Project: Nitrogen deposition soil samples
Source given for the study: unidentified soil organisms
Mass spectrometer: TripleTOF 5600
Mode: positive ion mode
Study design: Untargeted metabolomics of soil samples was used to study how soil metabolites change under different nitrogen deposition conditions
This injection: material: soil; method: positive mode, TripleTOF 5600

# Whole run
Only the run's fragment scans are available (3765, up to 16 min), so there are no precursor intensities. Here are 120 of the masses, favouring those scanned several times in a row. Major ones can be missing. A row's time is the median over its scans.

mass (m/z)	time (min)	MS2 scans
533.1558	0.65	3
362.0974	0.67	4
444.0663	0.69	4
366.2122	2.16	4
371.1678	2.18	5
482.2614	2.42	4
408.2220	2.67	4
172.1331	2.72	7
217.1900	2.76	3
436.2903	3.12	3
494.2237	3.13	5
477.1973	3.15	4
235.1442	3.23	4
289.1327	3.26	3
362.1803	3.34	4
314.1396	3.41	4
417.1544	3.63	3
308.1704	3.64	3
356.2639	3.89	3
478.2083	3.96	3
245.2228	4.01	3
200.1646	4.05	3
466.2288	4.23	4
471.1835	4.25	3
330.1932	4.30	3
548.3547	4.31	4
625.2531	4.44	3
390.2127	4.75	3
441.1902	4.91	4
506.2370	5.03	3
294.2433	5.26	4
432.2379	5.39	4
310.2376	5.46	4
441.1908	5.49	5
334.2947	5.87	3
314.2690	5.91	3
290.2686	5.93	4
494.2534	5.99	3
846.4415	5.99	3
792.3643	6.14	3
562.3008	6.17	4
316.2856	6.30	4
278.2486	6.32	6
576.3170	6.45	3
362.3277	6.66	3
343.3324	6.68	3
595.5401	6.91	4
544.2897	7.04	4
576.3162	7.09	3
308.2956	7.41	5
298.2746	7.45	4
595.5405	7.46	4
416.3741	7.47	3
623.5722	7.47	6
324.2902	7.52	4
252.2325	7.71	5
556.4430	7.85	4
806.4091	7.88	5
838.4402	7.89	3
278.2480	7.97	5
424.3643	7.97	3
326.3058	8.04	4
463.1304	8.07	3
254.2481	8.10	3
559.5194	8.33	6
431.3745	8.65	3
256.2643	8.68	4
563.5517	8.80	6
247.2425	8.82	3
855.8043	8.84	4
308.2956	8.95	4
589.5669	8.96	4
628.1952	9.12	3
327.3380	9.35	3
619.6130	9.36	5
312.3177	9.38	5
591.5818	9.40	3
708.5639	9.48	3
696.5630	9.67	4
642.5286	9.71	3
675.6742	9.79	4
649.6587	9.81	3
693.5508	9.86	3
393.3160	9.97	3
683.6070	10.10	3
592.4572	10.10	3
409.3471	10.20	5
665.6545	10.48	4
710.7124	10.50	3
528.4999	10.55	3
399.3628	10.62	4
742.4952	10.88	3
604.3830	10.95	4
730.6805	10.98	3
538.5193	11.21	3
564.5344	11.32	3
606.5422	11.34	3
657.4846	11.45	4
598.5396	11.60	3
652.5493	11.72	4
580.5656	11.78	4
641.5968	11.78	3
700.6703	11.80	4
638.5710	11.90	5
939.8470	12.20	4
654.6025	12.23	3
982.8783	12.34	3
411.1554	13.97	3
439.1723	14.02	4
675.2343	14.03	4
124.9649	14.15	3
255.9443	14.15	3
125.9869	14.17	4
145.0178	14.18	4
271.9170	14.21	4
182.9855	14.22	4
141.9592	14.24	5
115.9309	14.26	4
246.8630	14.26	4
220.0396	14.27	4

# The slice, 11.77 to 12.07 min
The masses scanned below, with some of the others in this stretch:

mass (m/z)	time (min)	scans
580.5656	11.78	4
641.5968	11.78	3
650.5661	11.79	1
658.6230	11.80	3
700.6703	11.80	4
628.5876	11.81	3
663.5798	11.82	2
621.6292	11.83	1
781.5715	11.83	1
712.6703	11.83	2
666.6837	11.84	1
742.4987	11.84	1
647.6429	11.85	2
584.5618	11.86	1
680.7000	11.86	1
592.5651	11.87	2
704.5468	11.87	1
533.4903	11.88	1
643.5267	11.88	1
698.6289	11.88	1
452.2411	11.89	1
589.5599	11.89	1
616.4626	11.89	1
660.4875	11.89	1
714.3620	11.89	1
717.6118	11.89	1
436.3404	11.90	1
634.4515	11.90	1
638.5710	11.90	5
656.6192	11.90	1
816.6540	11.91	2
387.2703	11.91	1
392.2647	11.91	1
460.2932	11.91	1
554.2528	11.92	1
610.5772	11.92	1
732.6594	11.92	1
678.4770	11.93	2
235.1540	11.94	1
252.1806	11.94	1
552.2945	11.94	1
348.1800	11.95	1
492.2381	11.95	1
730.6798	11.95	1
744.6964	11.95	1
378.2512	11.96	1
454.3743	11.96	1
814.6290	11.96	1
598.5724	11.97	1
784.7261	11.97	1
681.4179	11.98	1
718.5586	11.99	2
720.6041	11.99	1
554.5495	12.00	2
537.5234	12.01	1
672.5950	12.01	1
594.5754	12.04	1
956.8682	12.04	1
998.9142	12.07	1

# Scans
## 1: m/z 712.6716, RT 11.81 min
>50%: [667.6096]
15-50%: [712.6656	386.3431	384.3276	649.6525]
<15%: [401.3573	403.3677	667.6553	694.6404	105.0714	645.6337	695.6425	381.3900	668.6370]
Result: Precursor loses CH3NO to 667.6553, C2H7N to 667.6096. Formula candidates: C46H86N3O2+ 0.57. The first would be C46H85N3O2 as [M+H]+. Under C46H86N3O2+: fragment formulas: 695.6425 C46H83N2O2+, 667.6553 C45H83N2O+, 667.6096 C44H79N2O2+, 645.6337 C42H81N2O2+, 403.3677 C26H47N2O+, 401.3573 C26H45N2O+, 386.3431 C26H44NO+, 384.3276 C26H42NO+, 105.0714 C8H9+. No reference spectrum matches.

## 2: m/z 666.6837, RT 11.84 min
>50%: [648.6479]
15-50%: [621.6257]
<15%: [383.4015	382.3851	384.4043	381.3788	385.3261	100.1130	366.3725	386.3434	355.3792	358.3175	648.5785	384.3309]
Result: Precursor loses C2H7N to 621.6257. By mass alone: 100.1130 C6H14N+. No confident formula. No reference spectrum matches.

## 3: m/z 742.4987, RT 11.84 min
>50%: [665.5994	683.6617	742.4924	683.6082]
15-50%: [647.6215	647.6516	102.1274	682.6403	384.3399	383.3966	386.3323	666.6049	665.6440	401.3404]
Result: By mass alone: 102.1274 C6H16N+. No confident formula. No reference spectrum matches.

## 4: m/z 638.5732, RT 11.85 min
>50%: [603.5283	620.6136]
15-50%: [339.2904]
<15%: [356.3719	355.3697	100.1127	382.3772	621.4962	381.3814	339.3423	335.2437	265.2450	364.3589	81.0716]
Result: The ion is C39H76NO5+.

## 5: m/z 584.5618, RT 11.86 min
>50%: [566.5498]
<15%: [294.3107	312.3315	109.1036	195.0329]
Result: Likely the lipid Cer 36:0;O3 (C36H73NO4, [M+H]+). Confidence 0.74.
Assigned peaks:
- m/z 566.5498 C36H72NO3+ (H2O lost)

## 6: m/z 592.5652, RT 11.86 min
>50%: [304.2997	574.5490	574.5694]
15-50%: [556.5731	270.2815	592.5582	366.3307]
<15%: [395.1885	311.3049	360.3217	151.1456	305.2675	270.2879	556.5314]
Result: The ion is C38H74NO3+. A better scan would help confirm this.

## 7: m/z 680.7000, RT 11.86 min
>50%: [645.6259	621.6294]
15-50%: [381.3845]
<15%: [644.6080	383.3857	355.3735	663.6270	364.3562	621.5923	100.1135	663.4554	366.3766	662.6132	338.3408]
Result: Precursor loses C3H9N to 621.6294. By mass alone: 100.1135 C6H14N+. No confident formula. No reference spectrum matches.

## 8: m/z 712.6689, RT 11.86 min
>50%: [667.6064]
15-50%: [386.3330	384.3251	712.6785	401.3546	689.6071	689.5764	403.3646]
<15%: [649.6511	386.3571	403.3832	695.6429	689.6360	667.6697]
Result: Precursor loses C2H7N to 667.6064. Formula candidates: C46H86N3O2+ 0.32. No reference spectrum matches.

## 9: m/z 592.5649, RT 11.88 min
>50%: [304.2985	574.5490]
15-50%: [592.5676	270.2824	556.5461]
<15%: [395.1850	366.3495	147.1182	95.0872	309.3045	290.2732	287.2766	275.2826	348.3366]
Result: Likely the lipid Cer 38:2;O2 (C38H73NO3, [M+H]+). Confidence 0.74.
Assigned peaks:
- m/z 592.5676 C38H74NO3+ (precursor)
- m/z 556.5461 C38H70NO+ (2 H2O lost)
- m/z 304.2985 C21H38N+
- m/z 147.1182 C11H15+
- m/z 95.0872 C7H11+

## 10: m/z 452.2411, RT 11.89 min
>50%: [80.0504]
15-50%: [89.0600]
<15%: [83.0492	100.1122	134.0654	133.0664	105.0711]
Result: By mass alone: 100.1122 C6H14N+, 89.0600 C4H9O2+, 80.0504 C5H6N+. Formula candidates: C27H34NO5+ 0.12; C22H34N3O7+ 0.09. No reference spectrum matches.

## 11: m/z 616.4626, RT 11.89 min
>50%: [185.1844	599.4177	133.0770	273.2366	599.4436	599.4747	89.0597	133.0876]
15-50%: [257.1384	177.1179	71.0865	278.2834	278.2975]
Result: Ion formula probably C30H66NO11+.

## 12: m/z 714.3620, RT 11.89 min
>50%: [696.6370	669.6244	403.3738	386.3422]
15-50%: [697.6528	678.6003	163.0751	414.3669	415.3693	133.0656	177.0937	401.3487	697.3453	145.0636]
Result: No confident formula. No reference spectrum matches.

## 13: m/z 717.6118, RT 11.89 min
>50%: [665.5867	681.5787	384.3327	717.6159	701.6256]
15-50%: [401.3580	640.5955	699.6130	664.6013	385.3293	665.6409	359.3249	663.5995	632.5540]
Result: No confident formula. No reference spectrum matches.

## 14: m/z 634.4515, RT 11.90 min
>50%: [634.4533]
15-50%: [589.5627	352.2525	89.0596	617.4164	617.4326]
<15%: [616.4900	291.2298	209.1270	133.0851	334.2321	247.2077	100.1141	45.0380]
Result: Ion formula probably C33H64NO10+.

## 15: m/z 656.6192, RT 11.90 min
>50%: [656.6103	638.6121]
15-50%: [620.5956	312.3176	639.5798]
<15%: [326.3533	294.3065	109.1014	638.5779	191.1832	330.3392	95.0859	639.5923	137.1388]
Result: Precursor loses H2O to 638.6121, 2 H2O to 620.5956. By mass alone: 109.1014 C8H13+, 95.0859 C7H11+. No confident formula. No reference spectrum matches.

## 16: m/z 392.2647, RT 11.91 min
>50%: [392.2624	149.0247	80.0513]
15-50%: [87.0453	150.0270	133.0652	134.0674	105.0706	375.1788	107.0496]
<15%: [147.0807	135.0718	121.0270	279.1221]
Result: By mass alone: 105.0706 C8H9+, 87.0453 C4H7O2+. No confident formula. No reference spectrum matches.

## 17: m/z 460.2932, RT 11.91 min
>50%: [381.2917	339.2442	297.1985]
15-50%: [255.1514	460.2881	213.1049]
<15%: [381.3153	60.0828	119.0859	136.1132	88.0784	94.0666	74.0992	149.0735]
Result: By mass alone: 136.1132 C9H14N+, 119.0859 C9H11+. No confident formula. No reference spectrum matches.

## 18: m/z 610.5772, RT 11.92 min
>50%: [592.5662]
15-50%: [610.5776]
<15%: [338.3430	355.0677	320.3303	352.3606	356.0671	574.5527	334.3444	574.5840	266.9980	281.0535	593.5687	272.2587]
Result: Likely formula C38H75NO4 ([M+H]+, ion C38H76NO4+). Confidence 0.93.
Assigned peaks:
- m/z 610.5776 C38H76NO4+ (precursor)
- m/z 592.5662 C38H74NO3+ (H2O lost)
- m/z 574.5527 C38H72NO2+ (2 H2O lost)
- m/z 352.3606 C23H46NO+
- m/z 338.3430 C22H44NO+
- m/z 334.3444 C23H44N+
- m/z 320.3303 C22H42N+

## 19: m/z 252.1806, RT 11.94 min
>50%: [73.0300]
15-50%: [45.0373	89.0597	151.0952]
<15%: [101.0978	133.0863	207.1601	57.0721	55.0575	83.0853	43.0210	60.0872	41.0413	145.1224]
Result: [M+NH4]+ of C11H22O5; a weak lead is 2-[2-(2-butoxyethoxy)ethoxy]ethyl formate, CCCCOCCOCCOCCOC=O or something close to it. Confidence 0.52. Likely class: Carboxylic acids and derivatives.
Structure candidates for C11H22O5 [M+NH4]+, most likely first:
- 42% 2-[2-(2-butoxyethoxy)ethoxy]ethyl formate, CCCCOCCOCCOCCOC=O
- 58% other
Assigned peaks:
- m/z 207.1601 C10H23O4+ (CH3NO lost)
- m/z 151.0952 C6H15O4+ (C5H11NO lost)
- m/z 133.0863 C6H13O3+ (C5H13NO2 lost)
- m/z 101.0978 C6H13O+ (C5H13NO4 lost)
- m/z 89.0597 C4H9O2+ (C7H17NO3 lost)
- m/z 83.0853 C6H11+
- m/z 73.0300 C3H5O2+

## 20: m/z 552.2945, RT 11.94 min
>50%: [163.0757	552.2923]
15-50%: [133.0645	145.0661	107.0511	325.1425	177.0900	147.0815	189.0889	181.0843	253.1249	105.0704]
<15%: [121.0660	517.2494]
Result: Ion formula probably C32H42NO7+. Confidence 0.80.
Assigned peaks:
- m/z 552.2923 C32H42NO7+ (precursor)
- m/z 325.1425 C20H21O4+
- m/z 253.1249 C17H17O2+
- m/z 177.0900 C11H13O2+
- m/z 163.0757 C10H11O2+
- m/z 147.0815 C10H11O+
- m/z 145.0661 C10H9O+
- m/z 133.0645 C9H9O+
- m/z 121.0660 C8H9O+
- m/z 105.0704 C8H9+

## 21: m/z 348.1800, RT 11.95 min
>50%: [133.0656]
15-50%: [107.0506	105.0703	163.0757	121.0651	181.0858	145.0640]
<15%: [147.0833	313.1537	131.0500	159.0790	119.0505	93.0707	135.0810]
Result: Likely formula C19H22O5 ([M+NH4]+, ion C19H26NO5+). Confidence 0.74.
Structure candidates for C19H22O5 [M+NH4]+, most likely first:
- 18% OCC(O)COc1ccc(Cc2ccc(OCC3CO3)cc2)cc1
- 6% OCC(O)COc1ccccc1Cc1ccccc1OCC1CO1
- 5% OCC(O)COc1ccccc1Cc1ccc(OCC2CO2)cc1
- 71% other
Assigned peaks:
- m/z 181.0858 C10H13O3+ (C9H13NO2 lost)
- m/z 163.0757 C10H11O2+ (C9H15NO3 lost)
- m/z 145.0640 C10H9O+
- m/z 135.0810 C9H11O+
- m/z 133.0656 C9H9O+
- m/z 131.0500 C9H7O+
- m/z 121.0651 C8H9O+
- m/z 119.0505 C8H7O+
- m/z 107.0506 C7H7O+
- m/z 105.0703 C8H9+
- m/z 93.0707 C7H9+

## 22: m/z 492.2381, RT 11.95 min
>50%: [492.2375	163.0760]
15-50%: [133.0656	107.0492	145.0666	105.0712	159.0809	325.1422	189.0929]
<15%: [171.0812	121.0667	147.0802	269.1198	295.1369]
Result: Likely formula C29H30O6 ([M+NH4]+, ion C29H34NO6+). Confidence 0.95.
Structure candidates for C29H30O6 [M+NH4]+, most likely first:
- 9% c1ccc(OCC2CO2)c(Cc2cccc(Cc3ccccc3OCC3CO3)c2OCC2CO2)c1
- 6% CC(c1ccc(OCC2CO2)cc1)(c1ccc(OCC2CO2)cc1)c1ccc(OCC2CO2)cc1
- 4% c1cc(OCC2CO2)ccc1Cc1ccc(Cc2ccc(OCC3CO3)cc2)c(OCC2CO2)c1
- 81% other
Assigned peaks:
- m/z 492.2375 C29H34NO6+ (precursor)
- m/z 325.1422 C20H21O4+ (C9H13NO2 lost)
- m/z 189.0929 C12H13O2+
- m/z 171.0812 C12H11O+
- m/z 163.0760 C10H11O2+
- m/z 159.0809 C11H11O+
- m/z 147.0802 C10H11O+
- m/z 145.0666 C10H9O+
- m/z 133.0656 C9H9O+
- m/z 107.0492 C7H7O+
- m/z 105.0712 C8H9+

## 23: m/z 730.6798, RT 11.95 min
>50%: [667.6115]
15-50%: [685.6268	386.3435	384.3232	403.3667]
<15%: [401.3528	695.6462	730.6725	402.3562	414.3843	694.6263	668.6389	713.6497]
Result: Precursor loses H2O + NH3 to 695.6462, C2H7N to 685.6268. No confident formula. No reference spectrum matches.

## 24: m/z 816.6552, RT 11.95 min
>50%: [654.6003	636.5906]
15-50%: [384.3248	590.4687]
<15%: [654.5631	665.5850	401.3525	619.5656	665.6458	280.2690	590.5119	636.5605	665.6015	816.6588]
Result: Likely formula C46H89NO10 ([M+H]+, ion C46H90NO10+). Confidence 0.87. Likely class: Sphingolipids.
Assigned peaks:
- m/z 816.6588 C46H90NO10+ (precursor)
- m/z 665.6458 C43H85O4+ (C3H5NO6 lost)
- m/z 665.5850 C45H77O3+
- m/z 654.6003 C40H80NO5+ (C6H10O5 lost)
- m/z 654.5631 C39H76NO6+ (C7H14O4 lost)
- m/z 636.5906 C40H78NO4+ (C6H12O6 lost)
- m/z 636.5605 C39H74NO5+ (C7H16O5 lost)
- m/z 619.5656 C40H75O4+ (C6H15NO6 lost)
- m/z 590.4687 C32H64NO8+
- m/z 384.3248 C26H42NO+

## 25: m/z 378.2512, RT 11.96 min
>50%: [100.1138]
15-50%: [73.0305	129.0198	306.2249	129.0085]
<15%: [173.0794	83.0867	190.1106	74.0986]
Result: By mass alone: 100.1138 C6H14N+, 83.0867 C6H11+. No confident formula. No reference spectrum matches.

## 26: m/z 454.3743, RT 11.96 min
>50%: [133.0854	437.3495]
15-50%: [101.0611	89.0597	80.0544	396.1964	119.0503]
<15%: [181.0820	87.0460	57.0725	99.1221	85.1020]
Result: Likely formula C23H48O7 ([M+NH4]+, ion C23H52NO7+). Confidence 0.90. Likely class: Organooxygen compounds. A better scan would help confirm this.
Structure candidates for C23H48O7 [M+NH4]+, most likely first:
- 35% CCCCCCCCCCCOCCOCCOCCOCCOCCOCCO
- 3% CCCCCCCCCC(C)OCCOCCOCCOCCOCCOCCO (in silico)
- 62% other
Assigned peaks:
- m/z 437.3495 C23H49O7+ (NH3 lost)
- m/z 133.0854 C6H13O3+
- m/z 119.0503 C8H7O+
- m/z 101.0611 C5H9O2+
- m/z 89.0597 C4H9O2+
- m/z 85.1020 C6H13+

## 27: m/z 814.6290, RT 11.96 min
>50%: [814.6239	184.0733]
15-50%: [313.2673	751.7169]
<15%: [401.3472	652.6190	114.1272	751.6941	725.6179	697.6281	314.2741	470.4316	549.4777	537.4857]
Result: phosphatidylcholine; PC 38:2; C46H88NO8P; [M+H]+.
Assigned peaks:
- m/z 814.6239 C46H89NO8P+ (precursor)
- m/z 697.6281 C43H86O4P+ (C3H3NO4 lost)
- m/z 184.0733 C5H15NO4P+
- m/z 114.1272 C7H16N+

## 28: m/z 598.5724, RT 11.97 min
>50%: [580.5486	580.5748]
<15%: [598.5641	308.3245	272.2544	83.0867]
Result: Ion formula probably C37H76NO4+. A better scan would help confirm this. Confidence 0.81.

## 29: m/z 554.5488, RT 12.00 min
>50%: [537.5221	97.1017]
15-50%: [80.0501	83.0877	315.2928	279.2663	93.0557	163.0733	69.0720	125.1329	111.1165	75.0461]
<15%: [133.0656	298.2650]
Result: Ion formula probably C35H72NO3+. Confidence 0.82.
Assigned peaks:
- m/z 537.5221 C35H69O3+ (NH3 lost)
- m/z 315.2928 C19H39O3+
- m/z 279.2663 C19H35O+
- m/z 125.1329 C9H17+
- m/z 111.1165 C8H15+
- m/z 97.1017 C7H13+
- m/z 93.0557 C3H9O3+

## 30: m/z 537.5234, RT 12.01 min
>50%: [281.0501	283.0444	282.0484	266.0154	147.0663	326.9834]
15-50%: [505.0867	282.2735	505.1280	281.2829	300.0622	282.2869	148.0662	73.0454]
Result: Ion formula probably C35H69O3+. This ion alone may not settle the call. Much of the strong signal is not assigned to this ion.

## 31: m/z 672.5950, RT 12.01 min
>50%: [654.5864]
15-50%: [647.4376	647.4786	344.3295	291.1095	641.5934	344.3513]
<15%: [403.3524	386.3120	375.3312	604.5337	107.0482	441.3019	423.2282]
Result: Ion formula probably C43H78NO4+. A better scan would help confirm this.

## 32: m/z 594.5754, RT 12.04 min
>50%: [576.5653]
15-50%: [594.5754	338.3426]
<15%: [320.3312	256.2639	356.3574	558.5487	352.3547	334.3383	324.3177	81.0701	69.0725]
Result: Ion formula probably C38H74NO3+. The selected precursor is its M+2 isotope peak.

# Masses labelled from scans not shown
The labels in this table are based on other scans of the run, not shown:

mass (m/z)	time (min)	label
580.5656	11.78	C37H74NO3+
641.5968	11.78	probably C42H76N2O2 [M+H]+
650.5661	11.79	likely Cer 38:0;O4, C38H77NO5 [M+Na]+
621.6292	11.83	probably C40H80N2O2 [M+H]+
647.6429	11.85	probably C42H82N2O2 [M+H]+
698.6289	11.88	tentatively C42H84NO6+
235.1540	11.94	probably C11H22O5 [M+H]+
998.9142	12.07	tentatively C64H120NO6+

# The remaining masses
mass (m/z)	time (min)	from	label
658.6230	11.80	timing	probably [M+NH4]+ of the molecule that gives 641.5968 (C42H76N2O2)
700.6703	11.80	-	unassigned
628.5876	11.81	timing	probably [M+H]+ of the molecule that gives 650.5661 (likely Cer 38:0;O4)
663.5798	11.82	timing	probably [M+Na]+ of the molecule that gives 641.5968 (C42H76N2O2)
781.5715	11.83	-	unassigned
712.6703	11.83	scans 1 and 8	unassigned
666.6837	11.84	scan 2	unassigned
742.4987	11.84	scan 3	unassigned
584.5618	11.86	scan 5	likely Cer 36:0;O3, C36H73NO4 [M+H]+
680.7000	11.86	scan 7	unassigned
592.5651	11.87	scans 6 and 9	likely Cer 38:2;O2, C38H73NO3 [M+H]+
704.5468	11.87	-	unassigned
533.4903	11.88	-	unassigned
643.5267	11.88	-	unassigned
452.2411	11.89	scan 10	unassigned
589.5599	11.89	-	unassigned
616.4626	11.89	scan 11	tentatively C30H66NO11+
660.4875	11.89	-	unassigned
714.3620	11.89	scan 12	unassigned
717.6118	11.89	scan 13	unassigned
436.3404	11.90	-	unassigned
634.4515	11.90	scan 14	tentatively C33H64NO10+
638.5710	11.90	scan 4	probably C39H76NO5+
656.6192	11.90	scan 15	unassigned
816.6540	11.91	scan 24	probably C46H89NO10 [M+H]+
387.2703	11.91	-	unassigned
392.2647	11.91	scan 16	unassigned
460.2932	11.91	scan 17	unassigned
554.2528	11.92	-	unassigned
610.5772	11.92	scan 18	probably C38H75NO4 [M+H]+
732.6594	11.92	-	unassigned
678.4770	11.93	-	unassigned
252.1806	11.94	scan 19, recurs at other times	tentatively 2-[2-(2-butoxyethoxy)ethoxy]ethyl formate or an isomer, C11H22O5 [M+NH4]+, usually a lab contaminant (perhaps background, or a peak's tail)
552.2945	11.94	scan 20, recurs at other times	tentatively C32H42NO7+ (perhaps background, or a peak's tail)
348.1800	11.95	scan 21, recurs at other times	probably C19H22O5 [M+NH4]+ (perhaps background, or a peak's tail)
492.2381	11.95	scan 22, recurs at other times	probably C29H30O6 [M+NH4]+ (perhaps background, or a peak's tail)
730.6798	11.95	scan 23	unassigned
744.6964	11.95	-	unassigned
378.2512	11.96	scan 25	unassigned
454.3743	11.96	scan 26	probably C23H48O7 [M+NH4]+
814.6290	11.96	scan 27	PC 38:2, C46H88NO8P [M+H]+
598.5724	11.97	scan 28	tentatively C37H76NO4+
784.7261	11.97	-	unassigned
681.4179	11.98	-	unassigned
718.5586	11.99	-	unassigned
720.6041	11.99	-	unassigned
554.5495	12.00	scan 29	tentatively C35H72NO3+
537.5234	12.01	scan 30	tentatively C35H69O3+ (the spectrum may be mixed)
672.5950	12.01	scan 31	tentatively C43H78NO4+
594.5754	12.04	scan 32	perhaps an isotope peak of C38H74NO3+
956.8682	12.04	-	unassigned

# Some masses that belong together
- At 11.78 min, 3 masses probably come from one molecule, C42H76N2O2: 641.5968 [M+H]+, 663.5798 [M+Na]+ and 658.6230 [M+NH4]+.
- At 11.79 min, 2 masses probably come from one molecule, likely Cer 38:0;O4 (C38H77NO5): 650.5661 [M+Na]+ and 628.5876 [M+H]+.